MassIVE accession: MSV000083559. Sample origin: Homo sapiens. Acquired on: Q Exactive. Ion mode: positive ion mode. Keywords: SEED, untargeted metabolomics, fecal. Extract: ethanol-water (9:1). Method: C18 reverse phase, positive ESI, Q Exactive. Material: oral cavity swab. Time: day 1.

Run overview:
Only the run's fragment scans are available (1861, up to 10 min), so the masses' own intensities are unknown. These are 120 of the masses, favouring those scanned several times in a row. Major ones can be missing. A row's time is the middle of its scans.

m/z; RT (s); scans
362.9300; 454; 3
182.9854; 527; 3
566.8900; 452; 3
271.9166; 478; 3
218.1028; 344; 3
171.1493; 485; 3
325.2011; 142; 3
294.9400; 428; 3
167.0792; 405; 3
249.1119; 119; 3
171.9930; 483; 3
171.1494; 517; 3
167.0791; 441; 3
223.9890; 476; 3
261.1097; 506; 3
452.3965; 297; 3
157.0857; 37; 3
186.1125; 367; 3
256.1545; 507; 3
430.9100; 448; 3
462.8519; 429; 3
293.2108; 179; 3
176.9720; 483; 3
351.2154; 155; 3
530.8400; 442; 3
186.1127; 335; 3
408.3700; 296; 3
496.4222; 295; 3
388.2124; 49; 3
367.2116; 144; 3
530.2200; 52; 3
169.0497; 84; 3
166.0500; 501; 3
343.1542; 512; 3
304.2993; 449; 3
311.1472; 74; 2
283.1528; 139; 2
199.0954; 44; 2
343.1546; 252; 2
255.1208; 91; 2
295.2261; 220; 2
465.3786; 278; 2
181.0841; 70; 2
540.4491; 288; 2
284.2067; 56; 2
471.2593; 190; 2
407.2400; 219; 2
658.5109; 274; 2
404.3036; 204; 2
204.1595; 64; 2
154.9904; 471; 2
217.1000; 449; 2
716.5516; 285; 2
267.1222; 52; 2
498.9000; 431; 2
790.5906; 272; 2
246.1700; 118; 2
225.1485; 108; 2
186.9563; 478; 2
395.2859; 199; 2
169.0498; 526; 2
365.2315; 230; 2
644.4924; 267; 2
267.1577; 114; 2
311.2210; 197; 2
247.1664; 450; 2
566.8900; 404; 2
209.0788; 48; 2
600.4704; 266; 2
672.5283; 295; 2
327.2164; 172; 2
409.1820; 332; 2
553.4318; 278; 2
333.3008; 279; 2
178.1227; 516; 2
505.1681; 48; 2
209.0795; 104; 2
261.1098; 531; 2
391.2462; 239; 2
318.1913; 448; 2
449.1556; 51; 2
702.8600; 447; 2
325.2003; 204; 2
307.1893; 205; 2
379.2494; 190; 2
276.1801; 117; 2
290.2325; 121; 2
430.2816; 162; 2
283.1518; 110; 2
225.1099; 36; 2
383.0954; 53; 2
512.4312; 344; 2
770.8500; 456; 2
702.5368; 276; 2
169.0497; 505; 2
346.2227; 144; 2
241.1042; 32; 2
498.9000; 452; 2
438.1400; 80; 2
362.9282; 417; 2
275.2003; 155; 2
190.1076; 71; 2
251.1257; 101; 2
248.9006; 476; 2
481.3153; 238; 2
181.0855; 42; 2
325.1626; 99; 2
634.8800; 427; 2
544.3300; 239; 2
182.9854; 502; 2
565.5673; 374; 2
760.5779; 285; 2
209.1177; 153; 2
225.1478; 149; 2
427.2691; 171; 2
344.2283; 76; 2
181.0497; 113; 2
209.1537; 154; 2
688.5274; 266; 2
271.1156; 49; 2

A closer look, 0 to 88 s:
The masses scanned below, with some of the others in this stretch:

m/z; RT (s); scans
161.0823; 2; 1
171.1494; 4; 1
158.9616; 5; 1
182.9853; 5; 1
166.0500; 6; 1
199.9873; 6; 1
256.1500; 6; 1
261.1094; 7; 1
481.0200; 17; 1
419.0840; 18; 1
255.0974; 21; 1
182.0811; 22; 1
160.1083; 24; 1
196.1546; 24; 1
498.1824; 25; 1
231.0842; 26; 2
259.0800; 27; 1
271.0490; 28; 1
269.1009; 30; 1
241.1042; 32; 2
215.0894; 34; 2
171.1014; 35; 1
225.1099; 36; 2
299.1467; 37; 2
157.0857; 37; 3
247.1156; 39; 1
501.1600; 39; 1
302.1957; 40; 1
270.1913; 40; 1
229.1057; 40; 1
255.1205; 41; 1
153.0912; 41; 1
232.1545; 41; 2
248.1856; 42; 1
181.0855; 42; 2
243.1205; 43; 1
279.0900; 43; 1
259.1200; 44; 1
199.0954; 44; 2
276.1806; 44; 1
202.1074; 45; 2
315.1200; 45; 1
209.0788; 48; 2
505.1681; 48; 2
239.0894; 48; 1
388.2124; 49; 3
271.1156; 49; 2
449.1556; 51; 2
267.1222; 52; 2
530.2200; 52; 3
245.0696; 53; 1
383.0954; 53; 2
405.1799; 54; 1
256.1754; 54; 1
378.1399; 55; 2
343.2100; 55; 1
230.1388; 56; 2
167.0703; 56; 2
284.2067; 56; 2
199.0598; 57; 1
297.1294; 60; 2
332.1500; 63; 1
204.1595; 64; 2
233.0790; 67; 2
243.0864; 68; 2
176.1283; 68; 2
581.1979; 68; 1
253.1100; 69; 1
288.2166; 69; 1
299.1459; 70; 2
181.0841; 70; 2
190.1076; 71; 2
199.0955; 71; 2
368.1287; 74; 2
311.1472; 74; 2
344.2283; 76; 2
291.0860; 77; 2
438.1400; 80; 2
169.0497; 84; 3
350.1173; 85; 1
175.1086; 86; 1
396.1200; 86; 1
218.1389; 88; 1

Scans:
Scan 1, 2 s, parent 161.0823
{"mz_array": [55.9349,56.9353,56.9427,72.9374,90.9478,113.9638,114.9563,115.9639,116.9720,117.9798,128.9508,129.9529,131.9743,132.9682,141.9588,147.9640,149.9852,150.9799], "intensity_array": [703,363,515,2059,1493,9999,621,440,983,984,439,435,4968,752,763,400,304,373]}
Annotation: Reads as inorganic or metal-containing ion.

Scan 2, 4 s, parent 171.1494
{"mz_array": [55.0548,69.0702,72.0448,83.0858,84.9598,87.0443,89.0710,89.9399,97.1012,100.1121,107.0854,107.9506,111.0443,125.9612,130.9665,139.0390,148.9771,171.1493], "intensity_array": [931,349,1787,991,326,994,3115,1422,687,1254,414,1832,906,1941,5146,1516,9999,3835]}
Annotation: Tentative composition C9H19N2O+. Much of the strong signal is not assigned to this ion.

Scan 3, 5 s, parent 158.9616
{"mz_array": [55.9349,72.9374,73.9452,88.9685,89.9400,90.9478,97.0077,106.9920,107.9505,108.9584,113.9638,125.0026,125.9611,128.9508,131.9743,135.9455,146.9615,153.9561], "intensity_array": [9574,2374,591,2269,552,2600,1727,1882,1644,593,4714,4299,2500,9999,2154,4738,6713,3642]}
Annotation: Reads as salt cluster ion.

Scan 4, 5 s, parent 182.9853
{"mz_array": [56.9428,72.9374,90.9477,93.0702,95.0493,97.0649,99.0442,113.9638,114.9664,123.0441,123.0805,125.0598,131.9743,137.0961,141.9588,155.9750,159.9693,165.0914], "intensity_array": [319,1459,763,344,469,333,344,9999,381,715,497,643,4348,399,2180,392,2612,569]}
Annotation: Reads as inorganic or metal-containing ion.

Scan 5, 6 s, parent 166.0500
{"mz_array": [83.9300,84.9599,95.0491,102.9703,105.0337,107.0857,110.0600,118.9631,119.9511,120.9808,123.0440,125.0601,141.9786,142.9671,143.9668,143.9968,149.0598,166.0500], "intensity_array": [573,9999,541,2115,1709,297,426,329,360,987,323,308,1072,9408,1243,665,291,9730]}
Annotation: Tentative composition C8H8NO3+. This scan alone may not settle the call. Much of the strong signal is not assigned to this ion.

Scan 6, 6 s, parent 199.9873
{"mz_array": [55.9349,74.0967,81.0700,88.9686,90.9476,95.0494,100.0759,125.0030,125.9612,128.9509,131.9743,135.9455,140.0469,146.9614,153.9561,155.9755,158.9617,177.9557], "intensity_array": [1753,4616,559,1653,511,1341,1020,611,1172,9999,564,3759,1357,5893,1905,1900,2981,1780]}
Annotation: Reads as inorganic or metal-containing ion.

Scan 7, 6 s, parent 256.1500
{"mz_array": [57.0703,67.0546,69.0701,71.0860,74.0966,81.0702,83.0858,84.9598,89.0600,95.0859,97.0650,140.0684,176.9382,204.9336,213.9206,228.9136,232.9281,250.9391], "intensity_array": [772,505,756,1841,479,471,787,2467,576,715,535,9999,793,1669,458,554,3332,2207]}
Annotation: Low-mass fragments fit 95.0859 C7H11+, 89.0600 C4H9O2+, 83.0858 C6H11+, 71.0860 C5H11+, 69.0701 C5H9+, 67.0546 C5H7+, 57.0703 C4H9+. No confident formula. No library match.

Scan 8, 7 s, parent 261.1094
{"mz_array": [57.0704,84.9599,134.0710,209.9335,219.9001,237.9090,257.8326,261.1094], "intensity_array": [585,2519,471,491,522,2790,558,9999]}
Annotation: Tentative composition C13H18NaO4+. Another ion of the same compound would help confirm this.

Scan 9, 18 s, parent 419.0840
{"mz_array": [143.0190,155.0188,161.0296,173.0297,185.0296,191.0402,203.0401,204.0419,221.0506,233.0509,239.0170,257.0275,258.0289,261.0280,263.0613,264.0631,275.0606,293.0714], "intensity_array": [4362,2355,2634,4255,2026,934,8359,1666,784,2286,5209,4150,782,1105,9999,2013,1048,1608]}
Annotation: Formula candidates: C18H19N4O4S2+ 0.09. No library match.

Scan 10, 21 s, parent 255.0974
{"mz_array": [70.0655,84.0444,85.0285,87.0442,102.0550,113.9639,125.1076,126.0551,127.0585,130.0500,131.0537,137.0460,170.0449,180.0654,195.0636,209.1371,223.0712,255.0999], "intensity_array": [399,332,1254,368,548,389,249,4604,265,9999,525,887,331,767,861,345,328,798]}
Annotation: Composition C11H15N2O5+; not identified further. Class: Carboxylic acids and derivatives.
Peak assignments: 255.0999 C11H15N2O5+ precursor; 180.0654 C9H10NO3+ loss of C2H5NO2; 130.0500 C5H8NO3+; 126.0551 C6H8NO2+; 102.0550 C4H8NO2+; 85.0285 C4H5O2+

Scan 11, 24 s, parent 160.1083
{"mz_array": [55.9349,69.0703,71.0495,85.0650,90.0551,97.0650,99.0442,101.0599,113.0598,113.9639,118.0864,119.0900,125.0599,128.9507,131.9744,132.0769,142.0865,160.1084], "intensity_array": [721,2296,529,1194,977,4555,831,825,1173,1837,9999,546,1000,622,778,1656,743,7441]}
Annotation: C6H14N3O2+; most likely C6H13N3O2 as [M+H]+. No structure assigned.
Peak assignments: 160.1084 C6H14N3O2+ precursor; 132.0769 C4H10N3O2+ loss of C2H4; 118.0864 C5H12NO2+ loss of CH2N2; 101.0599 C5H9O2+ loss of CH5N3; 99.0442 C5H7O2+ loss of CH7N3; 90.0551 C3H8NO2+ loss of C3H6N2; 85.0650 C5H9O+ loss of CH5N3O; 71.0495 C4H7O+ loss of C2H7N3O; 69.0703 C5H9+ loss of CH5N3O2

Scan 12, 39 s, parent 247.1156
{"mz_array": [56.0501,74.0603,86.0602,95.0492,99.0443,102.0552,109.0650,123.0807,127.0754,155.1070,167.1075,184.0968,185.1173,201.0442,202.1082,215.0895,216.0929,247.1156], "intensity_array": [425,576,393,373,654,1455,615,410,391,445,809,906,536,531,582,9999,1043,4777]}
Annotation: Tentative composition C9H20NaO6+. This scan alone may not settle the call.
Peak assignments: 247.1156 C9H20NaO6+ precursor; 215.0895 C8H16NaO5+ loss of CH4O; 155.1070 C9H15O2+; 109.0650 C7H9O+; 99.0443 C5H7O2+

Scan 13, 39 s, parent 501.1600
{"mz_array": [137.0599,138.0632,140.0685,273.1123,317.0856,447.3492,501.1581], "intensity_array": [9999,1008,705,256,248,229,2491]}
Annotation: [M+Na]+ of C20H30O13; a weak lead is Kelampayoside A, COc1cc(OC2OC(COC3OCC(O)(CO)C3O)C(O)C(O)C2O)cc(OC)c1OC or something close to it.
Ranked candidates for C20H30O13 [M+Na]+: Kelampayoside A, COc1cc(OC2OC(COC3OCC(O)(CO)C3O)C(O)C(O)C2O)cc(OC)c1OC 10%; COc1cc(OC2OC(COC3OCC(O)C(O)C3O)C(O)C(O)C2O)cc(OC)c1OC 4%; other 86%
Peak assignments: 501.1581 C20H30NaO13+ precursor; 137.0599 C8H9O2+

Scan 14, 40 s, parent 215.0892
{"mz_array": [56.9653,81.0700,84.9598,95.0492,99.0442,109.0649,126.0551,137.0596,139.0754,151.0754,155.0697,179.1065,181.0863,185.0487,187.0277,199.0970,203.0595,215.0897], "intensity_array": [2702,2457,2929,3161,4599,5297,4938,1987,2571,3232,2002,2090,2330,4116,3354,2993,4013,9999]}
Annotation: No confident formula. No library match.

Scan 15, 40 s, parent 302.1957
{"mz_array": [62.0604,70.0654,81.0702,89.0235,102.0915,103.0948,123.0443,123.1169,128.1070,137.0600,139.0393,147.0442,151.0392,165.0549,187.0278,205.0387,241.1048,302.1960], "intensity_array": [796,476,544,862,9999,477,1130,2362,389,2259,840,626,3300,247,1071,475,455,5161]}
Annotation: Tentatively CC1(C)CC(OC(=O)CCC(=O)O)CC(C)(C)N1CCO (C15H27NO5, [M+H]+).
Ranked candidates for C15H27NO5 [M+H]+: CC1(C)CC(OC(=O)CCC(=O)O)CC(C)(C)N1CCO 69%; other 31%
Peak assignments: 302.1960 C15H28NO5+ precursor; 151.0392 C8H7O3+; 147.0442 C9H7O2+; 139.0393 C7H7O3+; 137.0600 C8H9O2+; 123.1169 C9H15+; 123.0443 C7H7O2+; 102.0915 C5H12NO+; 89.0235 C3H5O3+; 81.0702 C6H9+; 70.0654 C4H8N+; 62.0604 C2H8NO+

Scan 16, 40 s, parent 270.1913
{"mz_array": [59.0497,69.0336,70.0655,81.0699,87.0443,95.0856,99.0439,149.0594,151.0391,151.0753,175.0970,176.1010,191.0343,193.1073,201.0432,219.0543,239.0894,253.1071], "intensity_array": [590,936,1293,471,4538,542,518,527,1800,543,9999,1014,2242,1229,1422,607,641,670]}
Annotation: Tentative composition C11H28NO6+.
Peak assignments: 193.1073 C8H17O5+; 175.0970 C8H15O4+; 99.0439 C5H7O2+; 95.0856 C7H11+; 87.0443 C4H7O2+; 81.0699 C6H9+; 69.0336 C4H5O+; 59.0497 C3H7O+

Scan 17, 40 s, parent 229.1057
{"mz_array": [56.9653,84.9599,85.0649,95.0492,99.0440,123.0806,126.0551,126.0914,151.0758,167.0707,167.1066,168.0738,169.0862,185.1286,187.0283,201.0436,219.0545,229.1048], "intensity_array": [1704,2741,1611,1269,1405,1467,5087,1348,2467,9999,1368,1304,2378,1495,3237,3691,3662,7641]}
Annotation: No confident formula. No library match.

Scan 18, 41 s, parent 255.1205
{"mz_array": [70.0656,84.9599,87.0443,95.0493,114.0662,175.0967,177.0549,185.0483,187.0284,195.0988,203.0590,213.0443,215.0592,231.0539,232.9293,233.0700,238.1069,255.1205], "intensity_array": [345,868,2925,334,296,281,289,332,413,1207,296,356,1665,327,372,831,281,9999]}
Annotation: Mass differences fit C2H4O2 to 195.0988. Low-mass fragments fit 87.0443 C4H7O2+, 70.0656 C4H8N+. No confident formula. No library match.

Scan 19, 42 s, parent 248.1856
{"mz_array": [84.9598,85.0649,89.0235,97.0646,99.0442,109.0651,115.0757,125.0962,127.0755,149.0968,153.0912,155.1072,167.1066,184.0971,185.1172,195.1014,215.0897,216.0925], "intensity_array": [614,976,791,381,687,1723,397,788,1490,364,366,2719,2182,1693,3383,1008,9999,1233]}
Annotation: C12H26NO4+; most likely C12H22O4 as [M+NH4]+. No structure assigned.

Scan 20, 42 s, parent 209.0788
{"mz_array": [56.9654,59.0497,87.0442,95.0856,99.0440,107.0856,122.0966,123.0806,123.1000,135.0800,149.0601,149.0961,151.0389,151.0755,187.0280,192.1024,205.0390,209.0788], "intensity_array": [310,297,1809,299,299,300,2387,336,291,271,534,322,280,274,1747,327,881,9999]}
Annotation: Composition C9H14NaO4+; not identified further. Another ion of the same compound would help confirm this.

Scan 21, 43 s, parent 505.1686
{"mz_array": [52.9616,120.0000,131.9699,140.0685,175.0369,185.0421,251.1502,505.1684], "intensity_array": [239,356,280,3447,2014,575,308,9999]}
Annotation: Composition C23H30NaO11+; not identified further. This scan alone may not settle the call.

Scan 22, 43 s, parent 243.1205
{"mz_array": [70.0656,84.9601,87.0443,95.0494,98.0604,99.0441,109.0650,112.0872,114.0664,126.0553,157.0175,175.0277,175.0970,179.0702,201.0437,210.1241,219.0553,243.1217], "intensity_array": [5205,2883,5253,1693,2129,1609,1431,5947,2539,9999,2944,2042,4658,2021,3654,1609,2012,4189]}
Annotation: Low-mass fragments fit 87.0443 C4H7O2+, 70.0656 C4H8N+. Possible markers: 70.0656 (proline immonium). No confident formula. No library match.

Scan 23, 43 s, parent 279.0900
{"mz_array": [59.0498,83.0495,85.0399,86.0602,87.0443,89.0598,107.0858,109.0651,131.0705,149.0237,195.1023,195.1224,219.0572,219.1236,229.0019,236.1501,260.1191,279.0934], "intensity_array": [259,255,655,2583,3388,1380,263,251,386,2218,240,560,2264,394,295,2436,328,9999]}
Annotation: Low-mass fragments fit 107.0858 C8H11+, 89.0598 C4H9O2+, 87.0443 C4H7O2+, 86.0602 C4H8NO+, 85.0399 C3H5N2O+, 59.0498 C3H7O+. Possible markers: 89.0598 (polyethylene glycol unit). No confident formula. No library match.

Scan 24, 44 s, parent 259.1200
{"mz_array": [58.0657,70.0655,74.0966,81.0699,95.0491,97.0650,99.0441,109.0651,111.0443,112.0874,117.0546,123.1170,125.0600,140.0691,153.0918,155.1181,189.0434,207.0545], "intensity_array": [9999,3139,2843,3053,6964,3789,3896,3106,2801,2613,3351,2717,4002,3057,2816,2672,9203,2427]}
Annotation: Low-mass fragments fit 123.1170 C9H15+, 81.0699 C6H9+, 74.0966 C4H12N+, 70.0655 C4H8N+, 58.0657 C3H8N+. Possible markers: 70.0655 (proline immonium). No confident formula. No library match.

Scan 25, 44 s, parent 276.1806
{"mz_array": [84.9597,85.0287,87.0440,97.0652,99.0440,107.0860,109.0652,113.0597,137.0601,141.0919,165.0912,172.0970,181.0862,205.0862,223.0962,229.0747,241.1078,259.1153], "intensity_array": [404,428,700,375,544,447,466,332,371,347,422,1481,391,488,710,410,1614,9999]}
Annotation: Tentative composition C13H26NO5+. Another ion of the same compound would help confirm this. Much of the strong signal is not assigned to this ion.

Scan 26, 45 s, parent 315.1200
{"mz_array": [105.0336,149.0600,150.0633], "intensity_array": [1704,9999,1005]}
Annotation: No confident formula. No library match.

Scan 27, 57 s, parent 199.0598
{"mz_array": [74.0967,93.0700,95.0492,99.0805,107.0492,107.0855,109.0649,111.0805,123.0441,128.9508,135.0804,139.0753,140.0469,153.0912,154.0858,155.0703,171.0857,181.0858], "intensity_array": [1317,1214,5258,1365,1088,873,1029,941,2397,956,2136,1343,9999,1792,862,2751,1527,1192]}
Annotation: Composition C9H11O5+; not identified further. Class: Benzene and substituted derivatives.
Peak assignments: 155.0703 C8H11O3+ loss of CO2; 140.0469 C7H8O3+•; 123.0441 C7H7O2+ loss of C2H4O3; 111.0805 C7H11O+ loss of C2O4; 109.0649 C7H9O+ loss of C2H2O4; 107.0492 C7H7O+ loss of C2H4O4; 99.0805 C6H11O+ loss of C3O4; 95.0492 C6H7O+; 93.0700 C7H9+

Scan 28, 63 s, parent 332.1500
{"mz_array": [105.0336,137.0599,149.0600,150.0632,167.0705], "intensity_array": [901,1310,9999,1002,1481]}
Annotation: Composition C18H22NO5+; not identified further.
Peak assignments: 167.0705 C9H11O3+; 149.0600 C9H9O2+; 137.0599 C8H9O2+; 105.0336 C7H5O+

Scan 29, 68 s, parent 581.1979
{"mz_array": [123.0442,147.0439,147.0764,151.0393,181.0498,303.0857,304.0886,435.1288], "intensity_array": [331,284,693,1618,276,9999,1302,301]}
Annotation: Low-mass fragments fit 147.0764 C5H11N2O3+. Formula candidates: C18H37N4O15S+ 0.17. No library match.

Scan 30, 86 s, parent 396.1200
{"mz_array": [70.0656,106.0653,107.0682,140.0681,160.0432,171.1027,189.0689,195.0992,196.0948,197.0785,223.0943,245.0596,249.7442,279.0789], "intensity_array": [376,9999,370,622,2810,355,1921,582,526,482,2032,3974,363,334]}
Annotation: C17H22N3O6S+; most likely C17H21N3O6S as [M+H]+. No structure assigned.
Ranked candidates for C17H21N3O6S [M+H]+: CC1(C)SC(C(NC(=O)C(N)c2ccccc2)C(=O)O)N(C=O)C1C(=O)O 28%; CC1(C)SC(C(NC(=O)C(NC=O)c2ccccc2)C(=O)O)NC1C(=O)O (in silico) 6%; other 66%
Peak assignments: 245.0596 C9H13N2O4S+; 223.0943 C7H15N2O6+; 160.0432 C6H10NO2S+; 106.0653 C7H8N+

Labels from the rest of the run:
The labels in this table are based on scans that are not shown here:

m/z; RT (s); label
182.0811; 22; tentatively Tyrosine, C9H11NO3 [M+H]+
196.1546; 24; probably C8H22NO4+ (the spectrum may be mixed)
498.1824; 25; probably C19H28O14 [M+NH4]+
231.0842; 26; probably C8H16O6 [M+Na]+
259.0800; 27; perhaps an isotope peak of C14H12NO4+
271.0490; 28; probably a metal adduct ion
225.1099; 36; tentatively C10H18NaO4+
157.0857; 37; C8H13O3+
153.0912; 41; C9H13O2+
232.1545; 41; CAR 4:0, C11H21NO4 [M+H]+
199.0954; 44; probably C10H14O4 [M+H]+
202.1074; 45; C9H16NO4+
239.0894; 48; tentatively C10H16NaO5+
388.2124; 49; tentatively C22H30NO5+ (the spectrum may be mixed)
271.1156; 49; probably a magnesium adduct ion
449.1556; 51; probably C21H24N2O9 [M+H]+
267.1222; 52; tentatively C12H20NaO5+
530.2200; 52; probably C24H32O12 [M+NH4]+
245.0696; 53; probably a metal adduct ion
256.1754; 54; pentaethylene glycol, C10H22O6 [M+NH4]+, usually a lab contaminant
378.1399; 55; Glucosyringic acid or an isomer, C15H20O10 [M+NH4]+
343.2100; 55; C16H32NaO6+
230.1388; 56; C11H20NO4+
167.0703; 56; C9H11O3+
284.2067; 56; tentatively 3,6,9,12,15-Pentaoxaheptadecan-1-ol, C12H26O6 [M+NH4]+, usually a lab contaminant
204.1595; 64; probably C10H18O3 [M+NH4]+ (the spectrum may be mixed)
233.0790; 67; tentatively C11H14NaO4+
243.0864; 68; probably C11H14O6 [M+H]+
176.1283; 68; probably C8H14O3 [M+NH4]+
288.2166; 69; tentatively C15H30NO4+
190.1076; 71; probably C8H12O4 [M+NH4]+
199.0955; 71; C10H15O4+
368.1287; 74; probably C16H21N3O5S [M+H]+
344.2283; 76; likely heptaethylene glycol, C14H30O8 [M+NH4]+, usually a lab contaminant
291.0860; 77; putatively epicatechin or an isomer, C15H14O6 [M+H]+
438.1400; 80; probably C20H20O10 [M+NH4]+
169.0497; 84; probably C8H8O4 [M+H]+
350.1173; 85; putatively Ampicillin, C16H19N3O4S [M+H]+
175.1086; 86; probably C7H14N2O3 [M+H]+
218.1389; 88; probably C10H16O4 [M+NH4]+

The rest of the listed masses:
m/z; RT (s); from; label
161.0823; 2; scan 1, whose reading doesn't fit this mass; unknown
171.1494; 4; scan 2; tentatively C9H19N2O+ (the spectrum may be mixed)
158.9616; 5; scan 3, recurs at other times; probably a salt cluster ion (perhaps background, or a peak's tail)
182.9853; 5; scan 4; probably an inorganic or metal-containing ion
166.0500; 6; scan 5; tentatively C8H8NO3+ (the spectrum may be mixed)
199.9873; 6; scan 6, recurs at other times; probably an inorganic or metal-containing ion (perhaps background, or a peak's tail)
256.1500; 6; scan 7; unknown
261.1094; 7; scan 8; tentatively C13H18NaO4+
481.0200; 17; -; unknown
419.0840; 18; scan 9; unknown
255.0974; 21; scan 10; C11H15N2O5+
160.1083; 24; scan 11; probably C6H13N3O2 [M+H]+
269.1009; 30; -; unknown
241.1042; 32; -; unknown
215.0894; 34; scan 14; unknown
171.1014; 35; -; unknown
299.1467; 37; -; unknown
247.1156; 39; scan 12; tentatively C9H20NaO6+
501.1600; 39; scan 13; tentatively Kelampayoside A or an isomer, C20H30O13 [M+Na]+
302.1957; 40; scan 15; tentatively CC1(C)CC(OC(=O)CCC(=O)O)CC(C)(C)N1CCO, C15H27NO5 [M+H]+, usually a lab contaminant
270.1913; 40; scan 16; tentatively C11H28NO6+
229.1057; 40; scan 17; unknown
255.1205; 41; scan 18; unknown
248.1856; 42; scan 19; probably C12H22O4 [M+NH4]+
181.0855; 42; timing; probably [M+H-H2O]+ of the molecule that gives 199.0954 (C10H14O4)
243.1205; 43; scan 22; unknown
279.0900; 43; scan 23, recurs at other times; unknown (perhaps background, or a peak's tail)
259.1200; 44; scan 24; unknown
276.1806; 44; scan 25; tentatively C13H26NO5+ (the spectrum may be mixed)
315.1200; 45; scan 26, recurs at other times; unknown (perhaps background, or a peak's tail)
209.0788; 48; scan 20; probably C9H14NaO4+
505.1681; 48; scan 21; probably C23H30NaO11+
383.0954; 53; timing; probably [M+Na]+ of the molecule that gives 378.1399 (Glucosyringic acid or an isomer)
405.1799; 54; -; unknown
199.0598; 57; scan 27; C9H11O5+
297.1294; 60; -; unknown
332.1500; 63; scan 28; C18H22NO5+
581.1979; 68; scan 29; unknown
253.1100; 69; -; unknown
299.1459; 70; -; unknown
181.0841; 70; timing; probably [M+Na]+ of the molecule that gives 176.1283 (C8H14O3)
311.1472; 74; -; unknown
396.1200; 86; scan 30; probably C17H21N3O6S [M+H]+

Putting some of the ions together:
- At 44 s, 2 masses probably come from one molecule, C10H14O4: 199.0954 [M+H]+ and 181.0855 [M+H-H2O]+.
- At 55 s, 2 masses probably come from one molecule, Glucosyringic acid or an isomer (C15H20O10): 378.1399 [M+NH4]+ and 383.0954 [M+Na]+.
- At 68 s, 2 masses probably come from one molecule, C8H14O3: 176.1283 [M+NH4]+ and 181.0841 [M+Na]+.